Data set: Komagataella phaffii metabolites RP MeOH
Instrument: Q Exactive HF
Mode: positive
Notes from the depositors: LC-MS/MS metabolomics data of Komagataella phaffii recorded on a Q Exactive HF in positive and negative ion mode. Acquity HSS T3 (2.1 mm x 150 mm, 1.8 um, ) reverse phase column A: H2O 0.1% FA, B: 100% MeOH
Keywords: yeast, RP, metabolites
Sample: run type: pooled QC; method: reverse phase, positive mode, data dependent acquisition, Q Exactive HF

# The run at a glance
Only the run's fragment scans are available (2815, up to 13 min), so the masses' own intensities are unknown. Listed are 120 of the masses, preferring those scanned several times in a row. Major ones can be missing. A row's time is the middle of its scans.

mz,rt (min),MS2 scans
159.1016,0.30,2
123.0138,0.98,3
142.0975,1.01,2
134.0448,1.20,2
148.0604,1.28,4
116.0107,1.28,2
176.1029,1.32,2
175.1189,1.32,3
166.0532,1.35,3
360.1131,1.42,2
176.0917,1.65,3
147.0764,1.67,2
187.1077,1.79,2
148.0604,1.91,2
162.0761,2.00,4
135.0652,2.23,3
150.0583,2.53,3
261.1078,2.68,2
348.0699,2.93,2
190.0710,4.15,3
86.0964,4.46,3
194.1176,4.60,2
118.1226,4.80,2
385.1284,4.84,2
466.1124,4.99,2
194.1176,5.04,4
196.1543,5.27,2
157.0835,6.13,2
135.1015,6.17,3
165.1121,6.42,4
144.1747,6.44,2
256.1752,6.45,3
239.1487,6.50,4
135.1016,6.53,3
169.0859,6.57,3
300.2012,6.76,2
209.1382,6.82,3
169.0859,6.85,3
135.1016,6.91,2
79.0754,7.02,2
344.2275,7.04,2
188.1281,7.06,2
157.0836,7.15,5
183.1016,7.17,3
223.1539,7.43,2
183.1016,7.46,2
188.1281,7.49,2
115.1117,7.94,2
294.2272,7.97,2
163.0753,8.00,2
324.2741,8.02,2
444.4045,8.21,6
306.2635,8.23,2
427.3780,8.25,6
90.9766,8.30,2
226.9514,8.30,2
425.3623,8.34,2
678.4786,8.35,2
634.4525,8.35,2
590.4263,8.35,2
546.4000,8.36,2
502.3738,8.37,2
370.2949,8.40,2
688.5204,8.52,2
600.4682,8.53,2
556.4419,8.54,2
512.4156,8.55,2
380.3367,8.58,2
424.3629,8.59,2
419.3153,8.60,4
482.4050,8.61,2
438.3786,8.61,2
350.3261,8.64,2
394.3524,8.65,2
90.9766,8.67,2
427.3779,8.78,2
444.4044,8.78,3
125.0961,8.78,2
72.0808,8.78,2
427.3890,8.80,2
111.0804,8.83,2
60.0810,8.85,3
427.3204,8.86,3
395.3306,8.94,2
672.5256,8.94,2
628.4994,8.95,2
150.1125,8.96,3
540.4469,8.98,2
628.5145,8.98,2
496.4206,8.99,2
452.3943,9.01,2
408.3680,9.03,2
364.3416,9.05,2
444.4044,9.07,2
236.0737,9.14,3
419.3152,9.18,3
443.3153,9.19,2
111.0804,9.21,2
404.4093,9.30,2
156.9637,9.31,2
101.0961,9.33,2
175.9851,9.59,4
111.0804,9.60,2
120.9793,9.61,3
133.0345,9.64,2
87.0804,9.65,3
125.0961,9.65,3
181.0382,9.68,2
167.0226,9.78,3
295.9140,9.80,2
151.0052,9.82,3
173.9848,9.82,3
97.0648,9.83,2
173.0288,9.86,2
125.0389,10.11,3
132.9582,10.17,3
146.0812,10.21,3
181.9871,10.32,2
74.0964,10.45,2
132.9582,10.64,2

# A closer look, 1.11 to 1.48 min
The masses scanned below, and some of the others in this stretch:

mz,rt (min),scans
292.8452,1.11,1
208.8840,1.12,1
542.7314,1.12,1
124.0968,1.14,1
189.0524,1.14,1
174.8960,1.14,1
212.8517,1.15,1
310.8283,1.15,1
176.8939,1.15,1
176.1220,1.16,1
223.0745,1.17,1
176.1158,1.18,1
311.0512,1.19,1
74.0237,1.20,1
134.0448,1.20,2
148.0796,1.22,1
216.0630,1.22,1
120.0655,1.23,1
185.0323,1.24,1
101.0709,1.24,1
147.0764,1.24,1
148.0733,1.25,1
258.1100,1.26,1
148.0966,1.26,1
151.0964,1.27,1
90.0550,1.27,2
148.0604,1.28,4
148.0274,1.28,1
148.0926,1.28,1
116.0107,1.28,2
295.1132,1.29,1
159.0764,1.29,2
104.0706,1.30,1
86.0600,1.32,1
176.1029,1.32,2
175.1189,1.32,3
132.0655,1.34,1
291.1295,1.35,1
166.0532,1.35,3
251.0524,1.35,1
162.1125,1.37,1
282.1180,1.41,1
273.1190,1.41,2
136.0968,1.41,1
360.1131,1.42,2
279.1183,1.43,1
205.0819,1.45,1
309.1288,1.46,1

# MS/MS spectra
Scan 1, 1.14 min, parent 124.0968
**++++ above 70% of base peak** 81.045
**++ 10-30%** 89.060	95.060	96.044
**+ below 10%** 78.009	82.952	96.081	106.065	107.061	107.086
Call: Mass differences fit H2O + NH3 to 89.060. No formula scored well. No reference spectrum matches.

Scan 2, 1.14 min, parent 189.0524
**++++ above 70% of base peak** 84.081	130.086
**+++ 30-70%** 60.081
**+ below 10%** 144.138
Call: Small ions: 84.081 C5H10N+, 60.081 C3H10N+. No formula scored well. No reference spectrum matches.

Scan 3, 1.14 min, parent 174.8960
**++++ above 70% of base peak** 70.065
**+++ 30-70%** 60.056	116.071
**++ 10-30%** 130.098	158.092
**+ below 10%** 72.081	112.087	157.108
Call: No formula scored well. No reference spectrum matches.

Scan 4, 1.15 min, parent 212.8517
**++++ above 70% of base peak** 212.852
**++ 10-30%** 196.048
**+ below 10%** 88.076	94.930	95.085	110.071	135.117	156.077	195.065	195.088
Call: No formula scored well. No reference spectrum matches.

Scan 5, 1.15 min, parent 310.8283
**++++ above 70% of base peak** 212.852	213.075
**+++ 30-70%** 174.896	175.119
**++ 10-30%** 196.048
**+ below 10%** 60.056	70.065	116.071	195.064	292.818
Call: Mass differences fit H3PO4 to 212.852. Small ions: 70.065 C4H8N+. No formula scored well. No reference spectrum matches.

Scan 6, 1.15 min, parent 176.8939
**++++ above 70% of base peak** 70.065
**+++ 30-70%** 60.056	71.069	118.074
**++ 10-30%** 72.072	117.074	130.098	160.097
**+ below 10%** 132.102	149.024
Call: No formula scored well. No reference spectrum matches.

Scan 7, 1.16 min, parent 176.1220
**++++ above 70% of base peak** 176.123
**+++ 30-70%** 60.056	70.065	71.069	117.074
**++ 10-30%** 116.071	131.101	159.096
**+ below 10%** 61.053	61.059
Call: Ion formula C6H15N4O2+; adduct and structure open. What was isolated is the M+1 isotope of that ion.

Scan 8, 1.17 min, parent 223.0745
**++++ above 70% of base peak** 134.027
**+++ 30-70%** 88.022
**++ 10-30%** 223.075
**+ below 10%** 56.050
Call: [M+H]+ of C7H14N2O4S, probably Cystathionine, NC(CCSCC(N)C(=O)O)C(=O)O. Estimated probability 0.90. Class: Carboxylic acids and derivatives.
Peak formulas, by exact mass: 223.075 precursor; 134.027 C4H8NO2S+ (loss of C3H7NO2); 88.022 C3H6NS+ (loss of C4H9NO4); 56.050 C3H6N+ (loss of C4H9NO4S)
Structure candidates for C7H14N2O4S [M+H]+, most likely first: Cystathionine, NC(CCSCC(N)C(=O)O)C(=O)O 90%; other 10%

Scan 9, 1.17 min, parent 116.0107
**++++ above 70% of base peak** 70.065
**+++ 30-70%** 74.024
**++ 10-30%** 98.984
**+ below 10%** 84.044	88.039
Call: Mass differences fit NH3 to 98.984. No formula scored well. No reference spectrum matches.

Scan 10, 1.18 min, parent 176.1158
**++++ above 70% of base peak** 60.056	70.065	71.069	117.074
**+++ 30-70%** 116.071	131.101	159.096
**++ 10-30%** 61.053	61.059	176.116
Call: Small ions: 116.071 C5H10NO2+, 70.065 C4H8N+. No formula scored well. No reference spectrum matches.

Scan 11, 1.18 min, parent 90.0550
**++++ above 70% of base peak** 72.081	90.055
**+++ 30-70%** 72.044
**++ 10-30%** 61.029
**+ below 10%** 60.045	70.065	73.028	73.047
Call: Likely formula C3H7NO2 ([M+H]+, ion C3H8NO2+).

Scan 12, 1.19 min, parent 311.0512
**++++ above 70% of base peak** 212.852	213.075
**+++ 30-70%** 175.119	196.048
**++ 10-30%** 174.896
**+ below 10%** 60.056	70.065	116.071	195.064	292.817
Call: Mass differences fit H3PO4 to 213.075. Small ions: 70.065 C4H8N+. No formula scored well. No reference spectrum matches.

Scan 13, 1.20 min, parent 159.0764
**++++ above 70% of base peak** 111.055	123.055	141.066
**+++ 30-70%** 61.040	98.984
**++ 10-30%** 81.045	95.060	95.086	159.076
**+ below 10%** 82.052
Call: [M+H]+ of C6H10N2O3, probably 1-(1H-imidazol-4-yl)propane-1,2,3-triol, OCC(O)C(O)c1c[nH]cn1. Estimated probability 0.72. Class: Azoles.
Peak formulas, by exact mass: 159.076 precursor; 141.066 C6H9N2O2+ (loss of H2O); 123.055 C6H7N2O+ (loss of 2 H2O); 111.055 C5H7N2O+ (loss of CH4O2); 95.060 C5H7N2+ (loss of CH2O2 + H2O); 81.045 C4H5N2+ (loss of C2H6O3)
Structure candidates for C6H10N2O3 [M+H]+, most likely first: 1-(1H-imidazol-4-yl)propane-1,2,3-triol, OCC(O)C(O)c1c[nH]cn1 72%; other 28%

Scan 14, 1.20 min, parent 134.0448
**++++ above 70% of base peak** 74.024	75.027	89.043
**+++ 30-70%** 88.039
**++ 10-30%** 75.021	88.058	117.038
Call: [M+H]+ of C4H7NO4, probably Aspartic acid, NC(CC(=O)O)C(=O)O. Some main peaks are unassigned, so the spectrum may be mixed.

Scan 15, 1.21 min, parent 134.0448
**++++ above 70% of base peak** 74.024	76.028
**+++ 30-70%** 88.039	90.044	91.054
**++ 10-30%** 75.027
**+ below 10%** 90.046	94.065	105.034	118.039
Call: [M+H]+ of C4H7NO4, probably Aspartic acid, NC(CC(=O)O)C(=O)O. Some main peaks are unassigned, so the spectrum may be mixed.

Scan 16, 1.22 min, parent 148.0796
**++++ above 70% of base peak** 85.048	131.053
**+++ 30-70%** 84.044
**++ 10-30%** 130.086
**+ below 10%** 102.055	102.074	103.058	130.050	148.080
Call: Ion formula probably C5H11N2O3+. What was isolated is the M+1 isotope of that ion.

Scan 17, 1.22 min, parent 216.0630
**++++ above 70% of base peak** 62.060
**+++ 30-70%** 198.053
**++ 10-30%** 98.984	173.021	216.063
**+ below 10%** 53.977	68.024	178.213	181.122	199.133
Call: [M+H]+ of C5H14NO6P, probably glycerol-3-phosphoethanolamine, NCCOP(=O)(O)OCC(O)CO. Estimated probability 0.85. Class: Glycerophospholipids.
Peak formulas, by exact mass: 216.063 precursor; 198.053 C5H13NO5P+ (loss of H2O); 173.021 C3H10O6P+ (loss of C2H5N); 98.984 H4O4P+ (loss of C5H11NO2); 62.060 C2H8NO+ (loss of C3H7O5P)
Structure candidates for C5H14NO6P [M+H]+, most likely first: glycerol-3-phosphoethanolamine, NCCOP(=O)(O)OCC(O)CO 85%; other 15%

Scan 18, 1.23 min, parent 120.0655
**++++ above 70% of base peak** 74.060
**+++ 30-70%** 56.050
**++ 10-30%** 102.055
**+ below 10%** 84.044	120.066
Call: Likely formula C4H9NO3 ([M+H]+, ion C4H10NO3+). Estimated probability 1.00. Class: Carboxylic acids and derivatives.
Peak formulas, by exact mass: 120.066 precursor; 102.055 C4H8NO2+ (loss of H2O); 74.060 C3H8NO+ (loss of CH2O2); 56.050 C3H6N+ (loss of CH2O2 + H2O)
Structure candidates for C4H9NO3 [M+H]+, most likely first: threonine, CC(O)C(N)C(=O)O 13%; other 87%

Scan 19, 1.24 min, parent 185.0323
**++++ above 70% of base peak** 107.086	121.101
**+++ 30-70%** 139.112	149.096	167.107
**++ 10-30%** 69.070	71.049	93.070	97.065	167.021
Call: Ion formula C5H10KN2O3+; adduct and structure open. Another ion of the same compound would help confirm this. Some main peaks are unassigned, so the spectrum may be mixed.

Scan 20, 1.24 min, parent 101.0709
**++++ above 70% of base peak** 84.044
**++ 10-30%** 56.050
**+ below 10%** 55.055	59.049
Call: Ion formula C4H9N2O+; adduct and structure open. Estimated probability 1.00.
Peak formulas, by exact mass: 84.044 C4H6NO+ (loss of NH3); 56.050 C3H6N+ (loss of CH3NO)

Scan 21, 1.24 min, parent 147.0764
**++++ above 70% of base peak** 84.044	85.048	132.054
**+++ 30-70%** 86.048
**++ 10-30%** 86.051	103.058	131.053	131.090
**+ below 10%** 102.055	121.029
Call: Ion formula C5H11N2O3+; adduct and structure open.

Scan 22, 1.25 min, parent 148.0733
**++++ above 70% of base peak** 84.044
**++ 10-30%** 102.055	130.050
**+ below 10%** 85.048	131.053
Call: Small ions: 102.055 C4H8NO2+, 84.044 C4H6NO+. No formula scored well. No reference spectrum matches.

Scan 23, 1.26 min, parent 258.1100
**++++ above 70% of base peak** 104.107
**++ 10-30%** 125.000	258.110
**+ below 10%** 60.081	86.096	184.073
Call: [M]+ of Glycero-3-phosphocholine (C8H21NO6P); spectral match. C[N+](C)(C)CCOP(=O)(O)OCC(O)CO. (Lipids and lipid-like molecules > Glycerophospholipids).
Peak formulas, by exact mass: 258.110 precursor; 184.073 C5H15NO4P+ (loss of C3H6O2); 125.000 C2H6O4P+ (loss of C6H15NO2); 104.107 C5H14NO+ (loss of C3H7O5P); 86.096 C5H12N+ (loss of C3H9O6P); 60.081 C3H10N+ (loss of C5H11O6P)

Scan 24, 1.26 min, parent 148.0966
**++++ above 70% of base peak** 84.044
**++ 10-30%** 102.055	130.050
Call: Ion formula C6H14NO3+; adduct and structure open. Estimated probability 1.00.
Peak formulas, by exact mass: 102.055 C4H8NO2+ (loss of C2H6O); 84.044 C4H6NO+

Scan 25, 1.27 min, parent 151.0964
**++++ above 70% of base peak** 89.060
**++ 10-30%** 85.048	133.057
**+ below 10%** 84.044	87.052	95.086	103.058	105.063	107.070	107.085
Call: Likely formula C6H14O4 ([M+H]+, ion C6H15O4+). Estimated probability 1.00. Class: Organooxygen compounds.
Peak formulas, by exact mass: 107.070 C4H11O3+ (loss of C2H4O); 89.060 C4H9O2+ (loss of C2H6O2)
Structure candidates for C6H14O4 [M+H]+, most likely first: Triethylene glycol, OCCOCCOCCO 47%; other 53%

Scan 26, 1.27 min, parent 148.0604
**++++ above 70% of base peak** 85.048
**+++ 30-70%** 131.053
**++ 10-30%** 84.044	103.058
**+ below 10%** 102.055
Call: Ion formula C5H10NO4+; adduct and structure open. Some main peaks are unassigned, so the spectrum may be mixed.

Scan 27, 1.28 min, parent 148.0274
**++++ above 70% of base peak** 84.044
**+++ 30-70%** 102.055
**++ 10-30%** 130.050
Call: Small ions: 84.044 C4H6NO+. No formula scored well. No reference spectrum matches.

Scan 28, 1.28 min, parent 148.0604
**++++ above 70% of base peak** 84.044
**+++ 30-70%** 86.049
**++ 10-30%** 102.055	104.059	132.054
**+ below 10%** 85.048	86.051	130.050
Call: [M+H]+ of C5H9NO4, probably glutamic acid, NC(CCC(=O)O)C(=O)O. Estimated probability 0.84. Class: Carboxylic acids and derivatives.
Peak formulas, by exact mass: 130.050 C5H8NO3+ (loss of H2O); 102.055 C4H8NO2+ (loss of CH2O2); 84.044 C4H6NO+ (loss of CH2O2 + H2O)
Structure candidates for C5H9NO4 [M+H]+, most likely first: glutamic acid, NC(CCC(=O)O)C(=O)O 84%; other 16%

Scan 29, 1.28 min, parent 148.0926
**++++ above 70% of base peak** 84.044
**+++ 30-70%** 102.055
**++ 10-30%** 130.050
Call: No formula scored well. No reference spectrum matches.

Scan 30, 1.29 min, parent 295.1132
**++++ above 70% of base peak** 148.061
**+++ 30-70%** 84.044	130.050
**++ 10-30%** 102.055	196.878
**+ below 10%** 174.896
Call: Comes out with scan 28, and the two masses fit one molecule, C5H9NO4, as [M+H]+ there and [2M+H]+ here. So this ion is probably C10H19N2O8+.
Peak formulas, by exact mass: 148.061 C5H10NO4+ (loss of C5H9NO4); 130.050 C5H8NO3+ (loss of C5H11NO5); 102.055 C4H8NO2+ (loss of C6H11NO6); 84.044 C4H6NO+

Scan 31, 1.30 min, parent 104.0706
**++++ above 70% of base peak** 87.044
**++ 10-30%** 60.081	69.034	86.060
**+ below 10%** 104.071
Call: Putatively gamma-Aminobutyric acid (C4H9NO2, [M+H]+): NCCCC(=O)O Alternative with the same formula: 3-aminoisobutanoic acid (CC(CN)C(=O)O). (Organic acids and derivatives > Carboxylic acids and derivatives).
Peak formulas, by exact mass: 104.071 precursor; 87.044 C4H7O2+ (loss of NH3); 86.060 C4H8NO+ (loss of H2O); 69.034 C4H5O+ (loss of H2O + NH3); 60.081 C3H10N+ (loss of CO2)

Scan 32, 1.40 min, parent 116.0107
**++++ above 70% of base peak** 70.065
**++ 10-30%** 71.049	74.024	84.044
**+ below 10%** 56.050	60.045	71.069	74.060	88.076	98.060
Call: No formula scored well. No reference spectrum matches.

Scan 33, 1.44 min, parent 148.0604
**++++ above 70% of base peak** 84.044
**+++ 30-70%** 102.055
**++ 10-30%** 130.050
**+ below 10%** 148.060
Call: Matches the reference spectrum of glutamic acid. Formula C5H9NO4, ion [M+H]+, structure NC(CCC(=O)O)C(=O)O. Compound class: Organic acids and derivatives > Carboxylic acids and derivatives.
Peak formulas, by exact mass: 148.060 precursor; 130.050 C5H8NO3+ (loss of H2O); 102.055 C4H8NO2+ (loss of CH2O2); 84.044 C4H6NO+ (loss of CH2O2 + H2O)

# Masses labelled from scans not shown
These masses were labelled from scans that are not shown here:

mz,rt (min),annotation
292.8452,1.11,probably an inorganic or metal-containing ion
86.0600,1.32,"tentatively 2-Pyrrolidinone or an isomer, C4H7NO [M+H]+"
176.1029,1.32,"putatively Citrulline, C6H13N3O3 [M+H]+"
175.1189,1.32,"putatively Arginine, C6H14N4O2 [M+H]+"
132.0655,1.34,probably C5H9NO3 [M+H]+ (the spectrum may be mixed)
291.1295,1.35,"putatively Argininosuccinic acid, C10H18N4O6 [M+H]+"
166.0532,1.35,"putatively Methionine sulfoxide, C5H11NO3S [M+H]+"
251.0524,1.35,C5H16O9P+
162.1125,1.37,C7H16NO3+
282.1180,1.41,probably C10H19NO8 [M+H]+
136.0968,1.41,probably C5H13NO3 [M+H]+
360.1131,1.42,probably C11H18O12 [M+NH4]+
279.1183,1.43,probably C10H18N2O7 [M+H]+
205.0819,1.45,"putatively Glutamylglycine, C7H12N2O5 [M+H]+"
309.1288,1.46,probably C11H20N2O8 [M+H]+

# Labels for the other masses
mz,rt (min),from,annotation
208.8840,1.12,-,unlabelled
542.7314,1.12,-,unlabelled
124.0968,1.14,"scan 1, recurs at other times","unlabelled (perhaps background, or a peak's tail)"
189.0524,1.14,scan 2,unlabelled
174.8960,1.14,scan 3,unlabelled
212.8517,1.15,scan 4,unlabelled
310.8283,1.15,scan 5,unlabelled
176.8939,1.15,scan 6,unlabelled
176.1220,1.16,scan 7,perhaps an isotope peak of C6H15N4O2+
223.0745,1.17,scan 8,"likely Cystathionine, C7H14N2O4S [M+H]+"
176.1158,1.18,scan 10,unlabelled
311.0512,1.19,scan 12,unlabelled
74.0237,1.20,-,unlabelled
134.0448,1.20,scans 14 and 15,"likely Aspartic acid, C4H7NO4 [M+H]+ (the spectrum may be mixed)"
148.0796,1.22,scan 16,perhaps an isotope peak of C5H11N2O3+
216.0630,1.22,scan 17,"likely glycerol-3-phosphoethanolamine, C5H14NO6P [M+H]+"
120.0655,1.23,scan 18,probably C4H9NO3 [M+H]+
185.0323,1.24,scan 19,probably C5H10KN2O3+ (the spectrum may be mixed)
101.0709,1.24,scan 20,C4H9N2O+
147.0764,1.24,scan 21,probably C5H11N2O3+
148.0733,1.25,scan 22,unlabelled
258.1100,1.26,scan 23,"putatively Glycero-3-phosphocholine, C8H21NO6P [M]+"
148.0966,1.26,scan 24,C6H14NO3+
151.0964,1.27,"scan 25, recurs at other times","probably C6H14O4 [M+H]+ (perhaps background, or a peak's tail)"
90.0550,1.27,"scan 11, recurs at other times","probably C3H7NO2 [M+H]+ (perhaps background, or a peak's tail)"
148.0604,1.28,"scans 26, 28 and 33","likely glutamic acid, C5H9NO4 [M+H]+"
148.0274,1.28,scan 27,unlabelled
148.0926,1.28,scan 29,unlabelled
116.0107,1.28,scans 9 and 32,unlabelled
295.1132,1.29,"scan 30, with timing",probably [2M+H]+ of the molecule that gives 148.0604 (likely glutamic acid)
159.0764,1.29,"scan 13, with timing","likely 1-(1H-imidazol-4-yl)propane-1,2,3-triol, C6H10N2O3 [M+H]+, though it may just be [M+H-NH3]+ of the molecule that gives 176.1029 (putatively Citrulline)"
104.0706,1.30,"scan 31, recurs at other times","putatively gamma-Aminobutyric acid or an isomer, C4H9NO2 [M+H]+ (perhaps background, or a peak's tail)"
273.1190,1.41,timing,probably [M+H-H2O]+ of the molecule that gives 291.1295 (putatively Argininosuccinic acid)

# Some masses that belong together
- At 1.28 min, 2 masses probably come from one molecule, likely glutamic acid (C5H9NO4): 148.0604 [M+H]+ and 295.1132 [2M+H]+.
- At 1.35 min, 2 masses probably come from one molecule, putatively Argininosuccinic acid (C10H18N4O6): 291.1295 [M+H]+ and 273.1190 [M+H-H2O]+.